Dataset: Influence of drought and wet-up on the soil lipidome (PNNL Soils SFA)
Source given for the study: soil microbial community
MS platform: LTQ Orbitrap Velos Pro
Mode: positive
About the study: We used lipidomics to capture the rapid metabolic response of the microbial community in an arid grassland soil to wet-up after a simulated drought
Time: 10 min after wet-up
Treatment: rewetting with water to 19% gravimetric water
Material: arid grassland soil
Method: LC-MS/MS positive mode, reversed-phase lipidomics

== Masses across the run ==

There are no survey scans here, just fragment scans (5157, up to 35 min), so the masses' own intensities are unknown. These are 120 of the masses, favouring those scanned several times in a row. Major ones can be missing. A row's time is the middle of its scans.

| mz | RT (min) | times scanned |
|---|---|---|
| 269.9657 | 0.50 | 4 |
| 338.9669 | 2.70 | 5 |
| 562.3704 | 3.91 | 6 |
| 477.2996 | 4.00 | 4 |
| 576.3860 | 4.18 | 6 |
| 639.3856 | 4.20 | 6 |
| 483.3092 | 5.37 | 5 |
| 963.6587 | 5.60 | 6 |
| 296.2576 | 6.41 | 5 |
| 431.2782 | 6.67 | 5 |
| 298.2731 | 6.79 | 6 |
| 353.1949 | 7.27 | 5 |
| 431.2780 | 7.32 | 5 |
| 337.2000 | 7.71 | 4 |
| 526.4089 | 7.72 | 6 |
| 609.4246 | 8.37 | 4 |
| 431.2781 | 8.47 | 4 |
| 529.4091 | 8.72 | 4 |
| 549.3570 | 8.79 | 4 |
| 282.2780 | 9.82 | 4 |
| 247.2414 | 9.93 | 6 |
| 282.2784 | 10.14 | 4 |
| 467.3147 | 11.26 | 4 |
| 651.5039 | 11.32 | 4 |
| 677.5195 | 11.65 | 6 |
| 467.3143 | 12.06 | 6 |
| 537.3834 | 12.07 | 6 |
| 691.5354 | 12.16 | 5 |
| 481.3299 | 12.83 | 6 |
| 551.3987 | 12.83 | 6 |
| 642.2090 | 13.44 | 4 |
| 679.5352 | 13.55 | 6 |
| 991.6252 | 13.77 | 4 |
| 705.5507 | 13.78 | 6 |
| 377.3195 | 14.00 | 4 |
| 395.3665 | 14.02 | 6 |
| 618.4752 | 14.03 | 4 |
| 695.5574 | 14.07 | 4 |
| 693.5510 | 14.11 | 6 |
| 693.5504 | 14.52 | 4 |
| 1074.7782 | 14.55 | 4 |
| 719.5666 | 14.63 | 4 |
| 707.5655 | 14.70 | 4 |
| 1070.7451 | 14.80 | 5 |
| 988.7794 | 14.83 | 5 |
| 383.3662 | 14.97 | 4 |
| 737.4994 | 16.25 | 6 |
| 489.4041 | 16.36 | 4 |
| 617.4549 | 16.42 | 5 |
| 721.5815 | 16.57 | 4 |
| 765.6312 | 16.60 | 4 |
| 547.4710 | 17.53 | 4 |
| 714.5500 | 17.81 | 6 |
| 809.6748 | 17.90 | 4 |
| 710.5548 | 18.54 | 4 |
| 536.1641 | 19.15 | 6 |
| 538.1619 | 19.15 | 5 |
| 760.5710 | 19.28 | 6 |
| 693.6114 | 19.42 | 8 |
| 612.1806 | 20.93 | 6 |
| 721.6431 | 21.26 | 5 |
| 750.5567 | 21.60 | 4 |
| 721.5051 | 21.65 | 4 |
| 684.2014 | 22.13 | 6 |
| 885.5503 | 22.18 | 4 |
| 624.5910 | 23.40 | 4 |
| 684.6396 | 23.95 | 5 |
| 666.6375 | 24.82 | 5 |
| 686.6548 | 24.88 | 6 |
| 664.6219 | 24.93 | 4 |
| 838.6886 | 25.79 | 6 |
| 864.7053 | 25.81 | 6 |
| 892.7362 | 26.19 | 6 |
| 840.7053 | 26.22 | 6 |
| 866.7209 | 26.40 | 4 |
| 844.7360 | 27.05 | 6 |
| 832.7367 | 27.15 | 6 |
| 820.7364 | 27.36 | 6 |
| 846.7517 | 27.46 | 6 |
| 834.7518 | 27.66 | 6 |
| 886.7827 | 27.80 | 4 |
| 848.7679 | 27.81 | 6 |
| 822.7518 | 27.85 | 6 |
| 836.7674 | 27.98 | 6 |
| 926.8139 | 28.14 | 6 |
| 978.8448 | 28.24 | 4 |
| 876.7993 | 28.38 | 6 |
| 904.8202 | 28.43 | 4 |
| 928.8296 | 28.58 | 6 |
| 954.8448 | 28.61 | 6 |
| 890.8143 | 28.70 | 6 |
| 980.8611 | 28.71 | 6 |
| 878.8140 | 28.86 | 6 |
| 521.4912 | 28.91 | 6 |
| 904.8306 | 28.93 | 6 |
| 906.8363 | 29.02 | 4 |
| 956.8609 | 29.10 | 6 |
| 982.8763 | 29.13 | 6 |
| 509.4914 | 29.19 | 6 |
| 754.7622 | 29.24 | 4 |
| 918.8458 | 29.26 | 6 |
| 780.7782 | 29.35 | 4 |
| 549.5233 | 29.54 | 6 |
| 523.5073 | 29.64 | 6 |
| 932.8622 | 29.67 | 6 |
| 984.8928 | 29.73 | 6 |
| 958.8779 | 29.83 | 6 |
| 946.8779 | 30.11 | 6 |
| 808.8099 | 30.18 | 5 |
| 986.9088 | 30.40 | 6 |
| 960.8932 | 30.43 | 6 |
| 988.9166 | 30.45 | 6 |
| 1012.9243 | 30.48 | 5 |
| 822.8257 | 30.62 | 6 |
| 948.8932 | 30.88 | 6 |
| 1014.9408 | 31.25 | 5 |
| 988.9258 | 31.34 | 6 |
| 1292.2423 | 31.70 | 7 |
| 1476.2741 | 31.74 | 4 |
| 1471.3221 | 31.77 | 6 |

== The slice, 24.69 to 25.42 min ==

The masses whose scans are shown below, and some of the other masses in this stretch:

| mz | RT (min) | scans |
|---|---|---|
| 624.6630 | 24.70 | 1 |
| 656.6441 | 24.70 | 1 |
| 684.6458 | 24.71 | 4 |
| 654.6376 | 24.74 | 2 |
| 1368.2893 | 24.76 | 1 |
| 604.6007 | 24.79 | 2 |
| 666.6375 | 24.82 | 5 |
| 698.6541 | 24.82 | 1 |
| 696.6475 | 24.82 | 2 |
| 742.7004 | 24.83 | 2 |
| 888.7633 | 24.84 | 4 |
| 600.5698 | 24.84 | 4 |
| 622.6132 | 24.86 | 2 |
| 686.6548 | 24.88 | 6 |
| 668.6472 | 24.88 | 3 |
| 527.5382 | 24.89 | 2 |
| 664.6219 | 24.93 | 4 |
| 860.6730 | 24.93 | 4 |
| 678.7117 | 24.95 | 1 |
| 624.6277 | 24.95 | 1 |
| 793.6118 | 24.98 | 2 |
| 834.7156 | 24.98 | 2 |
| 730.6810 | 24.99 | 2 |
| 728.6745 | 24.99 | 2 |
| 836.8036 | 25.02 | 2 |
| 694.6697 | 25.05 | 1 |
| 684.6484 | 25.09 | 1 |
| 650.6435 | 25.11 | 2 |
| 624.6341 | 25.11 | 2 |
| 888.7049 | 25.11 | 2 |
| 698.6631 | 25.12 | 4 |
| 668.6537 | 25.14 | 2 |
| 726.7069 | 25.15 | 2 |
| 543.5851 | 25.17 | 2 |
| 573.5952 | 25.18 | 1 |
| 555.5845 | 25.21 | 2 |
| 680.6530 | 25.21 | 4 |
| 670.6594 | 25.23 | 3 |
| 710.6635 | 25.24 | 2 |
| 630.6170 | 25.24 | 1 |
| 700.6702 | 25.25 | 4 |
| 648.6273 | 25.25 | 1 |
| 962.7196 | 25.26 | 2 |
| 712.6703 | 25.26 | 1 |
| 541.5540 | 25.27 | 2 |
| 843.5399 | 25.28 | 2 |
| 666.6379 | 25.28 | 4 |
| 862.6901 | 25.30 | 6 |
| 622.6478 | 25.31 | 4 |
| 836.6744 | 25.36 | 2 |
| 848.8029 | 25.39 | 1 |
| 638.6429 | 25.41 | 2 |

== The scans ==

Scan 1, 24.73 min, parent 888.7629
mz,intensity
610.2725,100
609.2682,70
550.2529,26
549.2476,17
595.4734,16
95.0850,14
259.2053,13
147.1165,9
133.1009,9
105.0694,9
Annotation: Fragments: 259.2053 C18H27O+, 95.0850 C7H11+. Ion formula probably C55H102NO7+. Some main peaks are unassigned, so the spectrum may be mixed.

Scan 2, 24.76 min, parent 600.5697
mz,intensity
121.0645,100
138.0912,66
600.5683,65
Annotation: Fragments: 138.0912 C8H12NO+, 121.0645 C8H9O+. Tentatively N-[2-(4-hydroxyphenyl)ethyl]dotriacontanamide, CCCCCCCCCCCCCCCCCCCCCCCCCCCCCCCC(=O)NCCc1ccc(O)cc1 or a related isomer (C40H73NO2, [M+H]+). (p = 0.60)

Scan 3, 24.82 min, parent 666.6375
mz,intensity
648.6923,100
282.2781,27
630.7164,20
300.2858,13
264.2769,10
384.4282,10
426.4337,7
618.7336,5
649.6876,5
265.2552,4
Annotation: Ion formula probably C42H84NO4+. Some main peaks are unassigned, so the spectrum may be mixed.

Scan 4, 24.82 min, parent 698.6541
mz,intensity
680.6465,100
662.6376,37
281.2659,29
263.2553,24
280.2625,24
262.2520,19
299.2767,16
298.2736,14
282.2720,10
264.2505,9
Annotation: Ion formula probably C43H86NO5+. The selected precursor is its M+2 isotope peak.

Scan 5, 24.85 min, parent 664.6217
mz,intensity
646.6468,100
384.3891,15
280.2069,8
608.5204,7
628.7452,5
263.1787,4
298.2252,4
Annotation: Composition C42H82NO4+; not identified further. A better scan would help confirm this. Some main peaks are unassigned, so the spectrum may be mixed.

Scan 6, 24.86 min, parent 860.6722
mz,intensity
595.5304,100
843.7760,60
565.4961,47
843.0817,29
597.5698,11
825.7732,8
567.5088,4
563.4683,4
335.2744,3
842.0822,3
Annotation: Ion formula probably C55H90NO6+. A better scan would help confirm this. (p = 0.72)

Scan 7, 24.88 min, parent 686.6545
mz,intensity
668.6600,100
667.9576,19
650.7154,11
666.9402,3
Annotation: Composition C42H86NO5+; not identified further. The selected precursor is its M+2 isotope peak.

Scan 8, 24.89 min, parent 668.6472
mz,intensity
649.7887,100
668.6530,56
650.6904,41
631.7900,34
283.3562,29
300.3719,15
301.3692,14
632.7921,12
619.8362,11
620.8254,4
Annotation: Reads as inorganic or metal-containing ion. (p = 0.65)

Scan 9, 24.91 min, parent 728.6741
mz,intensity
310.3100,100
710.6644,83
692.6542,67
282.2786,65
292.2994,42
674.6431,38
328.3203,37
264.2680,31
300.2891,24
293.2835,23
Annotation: Losses from the precursor: H2O to 710.6644, 2 H2O to 692.6542, 3 H2O to 674.6431. Assigned ions: 710.6644 C44H88NO5+, 310.3100 C20H40NO+. A weak lead: Cer 44:0;O5, C44H89NO6, [M+H]+. (p = 0.56)

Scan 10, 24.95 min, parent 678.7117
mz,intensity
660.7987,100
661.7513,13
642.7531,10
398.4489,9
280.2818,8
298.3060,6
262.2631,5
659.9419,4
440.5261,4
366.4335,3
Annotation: Reads as inorganic or metal-containing ion. A better scan would help confirm this. (p = 0.65)

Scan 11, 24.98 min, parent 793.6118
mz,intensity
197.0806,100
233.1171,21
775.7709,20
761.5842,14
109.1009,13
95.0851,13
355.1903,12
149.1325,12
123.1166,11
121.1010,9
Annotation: Losses from the precursor: CH4O to 761.5842. By mass alone: 149.1325 C11H17+, 123.1166 C9H15+, 121.1010 C9H13+, 109.1009 C8H13+, 95.0851 C7H11+.

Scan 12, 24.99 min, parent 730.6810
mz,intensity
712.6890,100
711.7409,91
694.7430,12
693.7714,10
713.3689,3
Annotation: Ion formula probably C44H90NO6+. The selected precursor is its M+2 isotope peak.

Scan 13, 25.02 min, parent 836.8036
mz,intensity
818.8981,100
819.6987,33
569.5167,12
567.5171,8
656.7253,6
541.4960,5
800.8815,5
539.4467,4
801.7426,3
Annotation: Composition C53H106NO5+; not identified further. A better scan would help confirm this. Some main peaks are unassigned, so the spectrum may be mixed.

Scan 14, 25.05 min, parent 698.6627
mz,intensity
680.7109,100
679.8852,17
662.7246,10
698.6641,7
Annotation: Composition C43H88NO5+; not identified further. A better scan would help confirm this. Some main peaks are unassigned, so the spectrum may be mixed.

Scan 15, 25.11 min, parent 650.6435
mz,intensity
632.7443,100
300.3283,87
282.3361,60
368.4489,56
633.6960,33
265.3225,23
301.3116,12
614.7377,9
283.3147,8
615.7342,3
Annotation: Composition C42H84NO3+; not identified further. A better scan would help confirm this.

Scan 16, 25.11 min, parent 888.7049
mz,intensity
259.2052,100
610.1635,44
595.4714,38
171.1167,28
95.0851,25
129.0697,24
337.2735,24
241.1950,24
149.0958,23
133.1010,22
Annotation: Assigned ions: 595.4714 C39H63O4+, 337.2735 C21H37O3+, 259.2052 C18H27O+, 171.1167 C13H15+, 129.0697 C10H9+, 95.0851 C7H11+. Ion C57H94NO6+, likely [M+NH4]+ of C57H90O6; structure open. (p = 0.99)

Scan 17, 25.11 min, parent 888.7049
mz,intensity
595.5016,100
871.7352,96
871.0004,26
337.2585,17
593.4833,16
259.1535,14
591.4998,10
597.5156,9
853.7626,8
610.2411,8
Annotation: Assigned ions: 337.2585 C17H37O6+, 259.1535 C13H23O5+. Ion formula probably C57H94NO6+.

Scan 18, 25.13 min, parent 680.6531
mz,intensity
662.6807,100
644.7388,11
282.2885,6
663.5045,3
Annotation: Ion formula probably C43H86NO4+. Some main peaks are unassigned, so the spectrum may be mixed.

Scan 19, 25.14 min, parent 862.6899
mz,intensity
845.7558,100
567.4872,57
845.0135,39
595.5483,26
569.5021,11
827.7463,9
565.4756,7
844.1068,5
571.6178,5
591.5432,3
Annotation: Ion formula probably C55H92NO6+. Some main peaks are unassigned, so the spectrum may be mixed.

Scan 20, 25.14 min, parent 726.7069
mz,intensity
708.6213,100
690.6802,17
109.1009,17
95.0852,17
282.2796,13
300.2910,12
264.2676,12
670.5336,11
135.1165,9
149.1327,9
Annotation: By mass alone: 149.1327 C11H17+, 135.1165 C10H15+, 109.1009 C8H13+, 95.0852 C7H11+.

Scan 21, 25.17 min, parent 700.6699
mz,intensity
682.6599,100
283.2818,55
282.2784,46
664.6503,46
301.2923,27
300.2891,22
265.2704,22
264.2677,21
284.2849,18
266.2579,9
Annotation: Losses from the precursor: H2O to 682.6599, 2 H2O to 664.6503. Ion formula probably C43H88NO5+. The selected precursor is its M+2 isotope peak.

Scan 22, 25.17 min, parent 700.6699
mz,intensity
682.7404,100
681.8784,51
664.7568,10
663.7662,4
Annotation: Composition C43H88NO5+; not identified further. The selected precursor is its M+2 isotope peak.

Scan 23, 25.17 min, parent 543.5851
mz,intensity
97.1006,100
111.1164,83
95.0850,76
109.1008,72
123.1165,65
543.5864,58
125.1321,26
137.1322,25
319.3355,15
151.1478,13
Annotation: Assigned product ions: 111.1164 C8H15+, 97.1006 C7H13+. Ion formula probably C39H75+. (p = 0.82)

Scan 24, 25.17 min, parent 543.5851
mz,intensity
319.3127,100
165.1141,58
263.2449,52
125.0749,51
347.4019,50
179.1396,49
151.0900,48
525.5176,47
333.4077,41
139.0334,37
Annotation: Ion formula probably C39H75+. A better scan would help confirm this. Some main peaks are unassigned, so the spectrum may be mixed.

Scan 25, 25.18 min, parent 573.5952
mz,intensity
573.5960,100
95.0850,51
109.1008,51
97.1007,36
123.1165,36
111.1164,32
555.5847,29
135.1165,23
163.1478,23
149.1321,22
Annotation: Peaks explained: 109.1008 C8H13+, 95.0850 C7H11+. Ion formula probably C40H77O+. (p = 0.77)

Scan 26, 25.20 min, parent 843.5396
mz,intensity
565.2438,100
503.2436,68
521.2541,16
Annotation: Assigned product ions: 565.2438 C33H33N4O5+, 521.2541 C32H33N4O3+, 503.2436 C32H31N4O2+. Ion formula probably C53H71N4O5+. (p = 0.54)

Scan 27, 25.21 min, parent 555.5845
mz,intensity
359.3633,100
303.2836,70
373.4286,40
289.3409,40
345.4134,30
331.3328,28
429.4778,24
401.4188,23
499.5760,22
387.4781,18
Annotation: Composition C40H75+; not identified further. A better scan would help confirm this. Some main peaks are unassigned, so the spectrum may be mixed.

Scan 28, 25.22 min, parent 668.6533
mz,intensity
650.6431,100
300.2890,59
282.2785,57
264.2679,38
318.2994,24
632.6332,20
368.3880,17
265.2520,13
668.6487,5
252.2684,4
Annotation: Losses from the precursor: H2O to 650.6431, 2 H2O to 632.6332. Probably Cer 42:0;O3, C42H85NO4, as [M+H]+. (p = 0.72)

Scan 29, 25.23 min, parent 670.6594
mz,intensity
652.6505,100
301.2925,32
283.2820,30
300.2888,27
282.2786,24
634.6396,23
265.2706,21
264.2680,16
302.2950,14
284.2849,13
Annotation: Losses from the precursor: H2O to 652.6505, 2 H2O to 634.6396. Ion formula probably C42H86NO4+. The selected precursor is its M+2 isotope peak.

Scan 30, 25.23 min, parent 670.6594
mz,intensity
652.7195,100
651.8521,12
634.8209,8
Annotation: Composition C42H86NO4+; not identified further. The selected precursor is its M+2 isotope peak.

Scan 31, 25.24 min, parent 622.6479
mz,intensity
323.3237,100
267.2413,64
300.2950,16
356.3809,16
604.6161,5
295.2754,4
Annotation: Ion formula probably C41H84NO2+. A better scan would help confirm this. Some main peaks are unassigned, so the spectrum may be mixed.

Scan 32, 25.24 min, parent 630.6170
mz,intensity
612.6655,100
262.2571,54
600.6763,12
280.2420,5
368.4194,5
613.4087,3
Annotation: Ion formula probably C42H80NO2+. Some main peaks are unassigned, so the spectrum may be mixed.

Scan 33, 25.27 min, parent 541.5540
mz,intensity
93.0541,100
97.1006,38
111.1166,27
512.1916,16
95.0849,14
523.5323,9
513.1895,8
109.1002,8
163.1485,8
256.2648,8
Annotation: Candidate ion formulas, none certain: C35H73O3+ 0.78. Top candidate: [M+H]+ of C35H72O3. Under C35H73O3+: fragments: 163.1485 C12H19+, 111.1166 C8H15+, 109.1002 C8H13+, 97.1006 C7H13+, 95.0849 C7H11+, 93.0541 C3H9O3+.

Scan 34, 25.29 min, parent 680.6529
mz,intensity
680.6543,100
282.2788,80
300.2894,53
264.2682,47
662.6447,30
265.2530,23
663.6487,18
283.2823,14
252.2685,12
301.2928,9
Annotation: Fragment formulas: 662.6447 C43H84NO3+, 300.2894 C18H38NO2+, 282.2788 C18H36NO+, 265.2530 C18H33O+, 264.2682 C18H34N+, 252.2685 C17H34N+. Composition C43H86NO4+; not identified further. (p = 1.00) Class: Sphingolipids.

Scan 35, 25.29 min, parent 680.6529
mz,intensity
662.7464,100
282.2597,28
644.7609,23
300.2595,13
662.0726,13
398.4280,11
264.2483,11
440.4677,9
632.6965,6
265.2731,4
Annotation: Composition C43H86NO4+; not identified further. A better scan would help confirm this. Some main peaks are unassigned, so the spectrum may be mixed.

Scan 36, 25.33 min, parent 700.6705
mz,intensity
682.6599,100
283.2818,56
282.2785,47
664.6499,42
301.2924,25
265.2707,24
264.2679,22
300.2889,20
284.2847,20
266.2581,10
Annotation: Losses from the precursor: H2O to 682.6599, 2 H2O to 664.6499. Composition C43H88NO5+; not identified further. The selected precursor is its M+2 isotope peak.

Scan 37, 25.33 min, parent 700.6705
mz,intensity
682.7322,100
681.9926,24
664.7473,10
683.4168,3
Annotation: Composition C43H88NO5+; not identified further. The selected precursor is its M+2 isotope peak.

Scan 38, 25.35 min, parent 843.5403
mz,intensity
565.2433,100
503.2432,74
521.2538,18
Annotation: Peaks explained: 565.2433 C33H33N4O5+, 521.2538 C32H33N4O3+, 503.2432 C32H31N4O2+. Ion formula probably C53H71N4O5+. (p = 0.54)

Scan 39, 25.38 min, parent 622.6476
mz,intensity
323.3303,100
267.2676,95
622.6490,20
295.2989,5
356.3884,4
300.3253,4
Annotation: Ion formula probably C41H84NO2+. (p = 0.86)

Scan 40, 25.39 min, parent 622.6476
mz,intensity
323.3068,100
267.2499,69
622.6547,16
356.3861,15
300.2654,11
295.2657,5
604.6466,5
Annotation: Ion formula probably C41H84NO2+. A better scan would help confirm this. Some main peaks are unassigned, so the spectrum may be mixed.

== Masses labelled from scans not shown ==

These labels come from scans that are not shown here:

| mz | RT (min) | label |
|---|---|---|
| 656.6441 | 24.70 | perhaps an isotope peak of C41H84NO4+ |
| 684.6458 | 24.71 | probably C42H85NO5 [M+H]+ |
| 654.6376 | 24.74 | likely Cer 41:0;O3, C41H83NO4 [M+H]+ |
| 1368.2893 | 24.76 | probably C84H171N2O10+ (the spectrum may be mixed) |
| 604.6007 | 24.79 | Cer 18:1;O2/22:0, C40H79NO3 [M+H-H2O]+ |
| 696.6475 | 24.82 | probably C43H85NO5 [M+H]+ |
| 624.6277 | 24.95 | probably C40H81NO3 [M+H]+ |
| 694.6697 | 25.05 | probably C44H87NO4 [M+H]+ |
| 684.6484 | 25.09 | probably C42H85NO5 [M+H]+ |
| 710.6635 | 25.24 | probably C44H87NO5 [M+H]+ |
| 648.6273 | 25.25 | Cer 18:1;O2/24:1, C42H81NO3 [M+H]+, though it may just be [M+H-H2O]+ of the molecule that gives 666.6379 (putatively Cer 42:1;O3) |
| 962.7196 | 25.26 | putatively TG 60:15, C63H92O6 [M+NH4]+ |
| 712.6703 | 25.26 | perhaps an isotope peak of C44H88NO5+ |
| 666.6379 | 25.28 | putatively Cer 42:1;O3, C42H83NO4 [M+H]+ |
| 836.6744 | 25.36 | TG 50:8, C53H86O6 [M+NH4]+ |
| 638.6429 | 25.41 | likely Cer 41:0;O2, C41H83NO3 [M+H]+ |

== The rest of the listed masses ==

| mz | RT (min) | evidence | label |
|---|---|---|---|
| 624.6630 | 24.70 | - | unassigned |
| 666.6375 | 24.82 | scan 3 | tentatively C42H84NO4+ (the spectrum may be mixed) |
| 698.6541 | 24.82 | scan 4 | perhaps an isotope peak of C43H86NO5+ |
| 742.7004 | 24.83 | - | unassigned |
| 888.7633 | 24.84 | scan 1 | tentatively C55H102NO7+ (the spectrum may be mixed) |
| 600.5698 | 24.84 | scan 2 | tentatively N-[2-(4-hydroxyphenyl)ethyl]dotriacontanamide or an isomer, C40H73NO2 [M+H]+ |
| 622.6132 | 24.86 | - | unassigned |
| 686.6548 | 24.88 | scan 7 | perhaps an isotope peak of C42H86NO5+ |
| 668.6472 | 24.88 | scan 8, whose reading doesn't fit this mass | unassigned |
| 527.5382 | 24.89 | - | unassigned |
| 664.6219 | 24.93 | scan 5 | probably C42H82NO4+ (the spectrum may be mixed) |
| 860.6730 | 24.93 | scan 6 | tentatively C55H90NO6+ |
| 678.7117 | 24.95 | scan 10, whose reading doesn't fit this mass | unassigned |
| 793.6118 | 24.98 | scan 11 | unassigned |
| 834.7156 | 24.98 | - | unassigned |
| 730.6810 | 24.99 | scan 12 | perhaps an isotope peak of C44H90NO6+ |
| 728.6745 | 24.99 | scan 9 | tentatively Cer 44:0;O5, C44H89NO6 [M+H]+ |
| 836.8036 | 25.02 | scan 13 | probably C53H106NO5+ (the spectrum may be mixed) |
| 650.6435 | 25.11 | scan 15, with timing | probably [M+H-H2O]+ of the molecule that gives 668.6537 (likely Cer 42:0;O3) |
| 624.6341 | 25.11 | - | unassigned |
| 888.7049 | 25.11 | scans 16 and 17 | probably C57H90O6 [M+NH4]+ |
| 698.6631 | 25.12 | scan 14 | probably C43H88NO5+ (the spectrum may be mixed) |
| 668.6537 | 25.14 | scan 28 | likely Cer 42:0;O3, C42H85NO4 [M+H]+ |
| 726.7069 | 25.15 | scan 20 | unassigned |
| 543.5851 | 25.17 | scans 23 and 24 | tentatively C39H75+ |
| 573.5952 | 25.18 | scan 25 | tentatively C40H77O+ |
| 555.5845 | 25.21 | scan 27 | probably C40H75+ (the spectrum may be mixed) |
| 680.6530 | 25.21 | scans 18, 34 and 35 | tentatively C43H86NO4+ (the spectrum may be mixed) |
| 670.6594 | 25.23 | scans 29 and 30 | perhaps an isotope peak of C42H86NO4+ |
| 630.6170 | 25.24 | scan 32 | tentatively C42H80NO2+ (the spectrum may be mixed) |
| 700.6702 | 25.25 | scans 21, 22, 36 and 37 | perhaps an isotope peak of C43H88NO5+ |
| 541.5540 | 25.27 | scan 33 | unassigned |
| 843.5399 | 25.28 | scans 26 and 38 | tentatively C53H71N4O5+ |
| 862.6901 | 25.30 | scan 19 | tentatively C55H92NO6+ (the spectrum may be mixed) |
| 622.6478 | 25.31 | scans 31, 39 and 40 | tentatively C41H84NO2+ (the spectrum may be mixed) |
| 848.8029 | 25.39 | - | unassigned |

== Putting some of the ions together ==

- At 25.14 min, 2 masses probably come from one molecule, likely Cer 42:0;O3 (C42H85NO4): 668.6537 [M+H]+ and 650.6435 [M+H-H2O]+.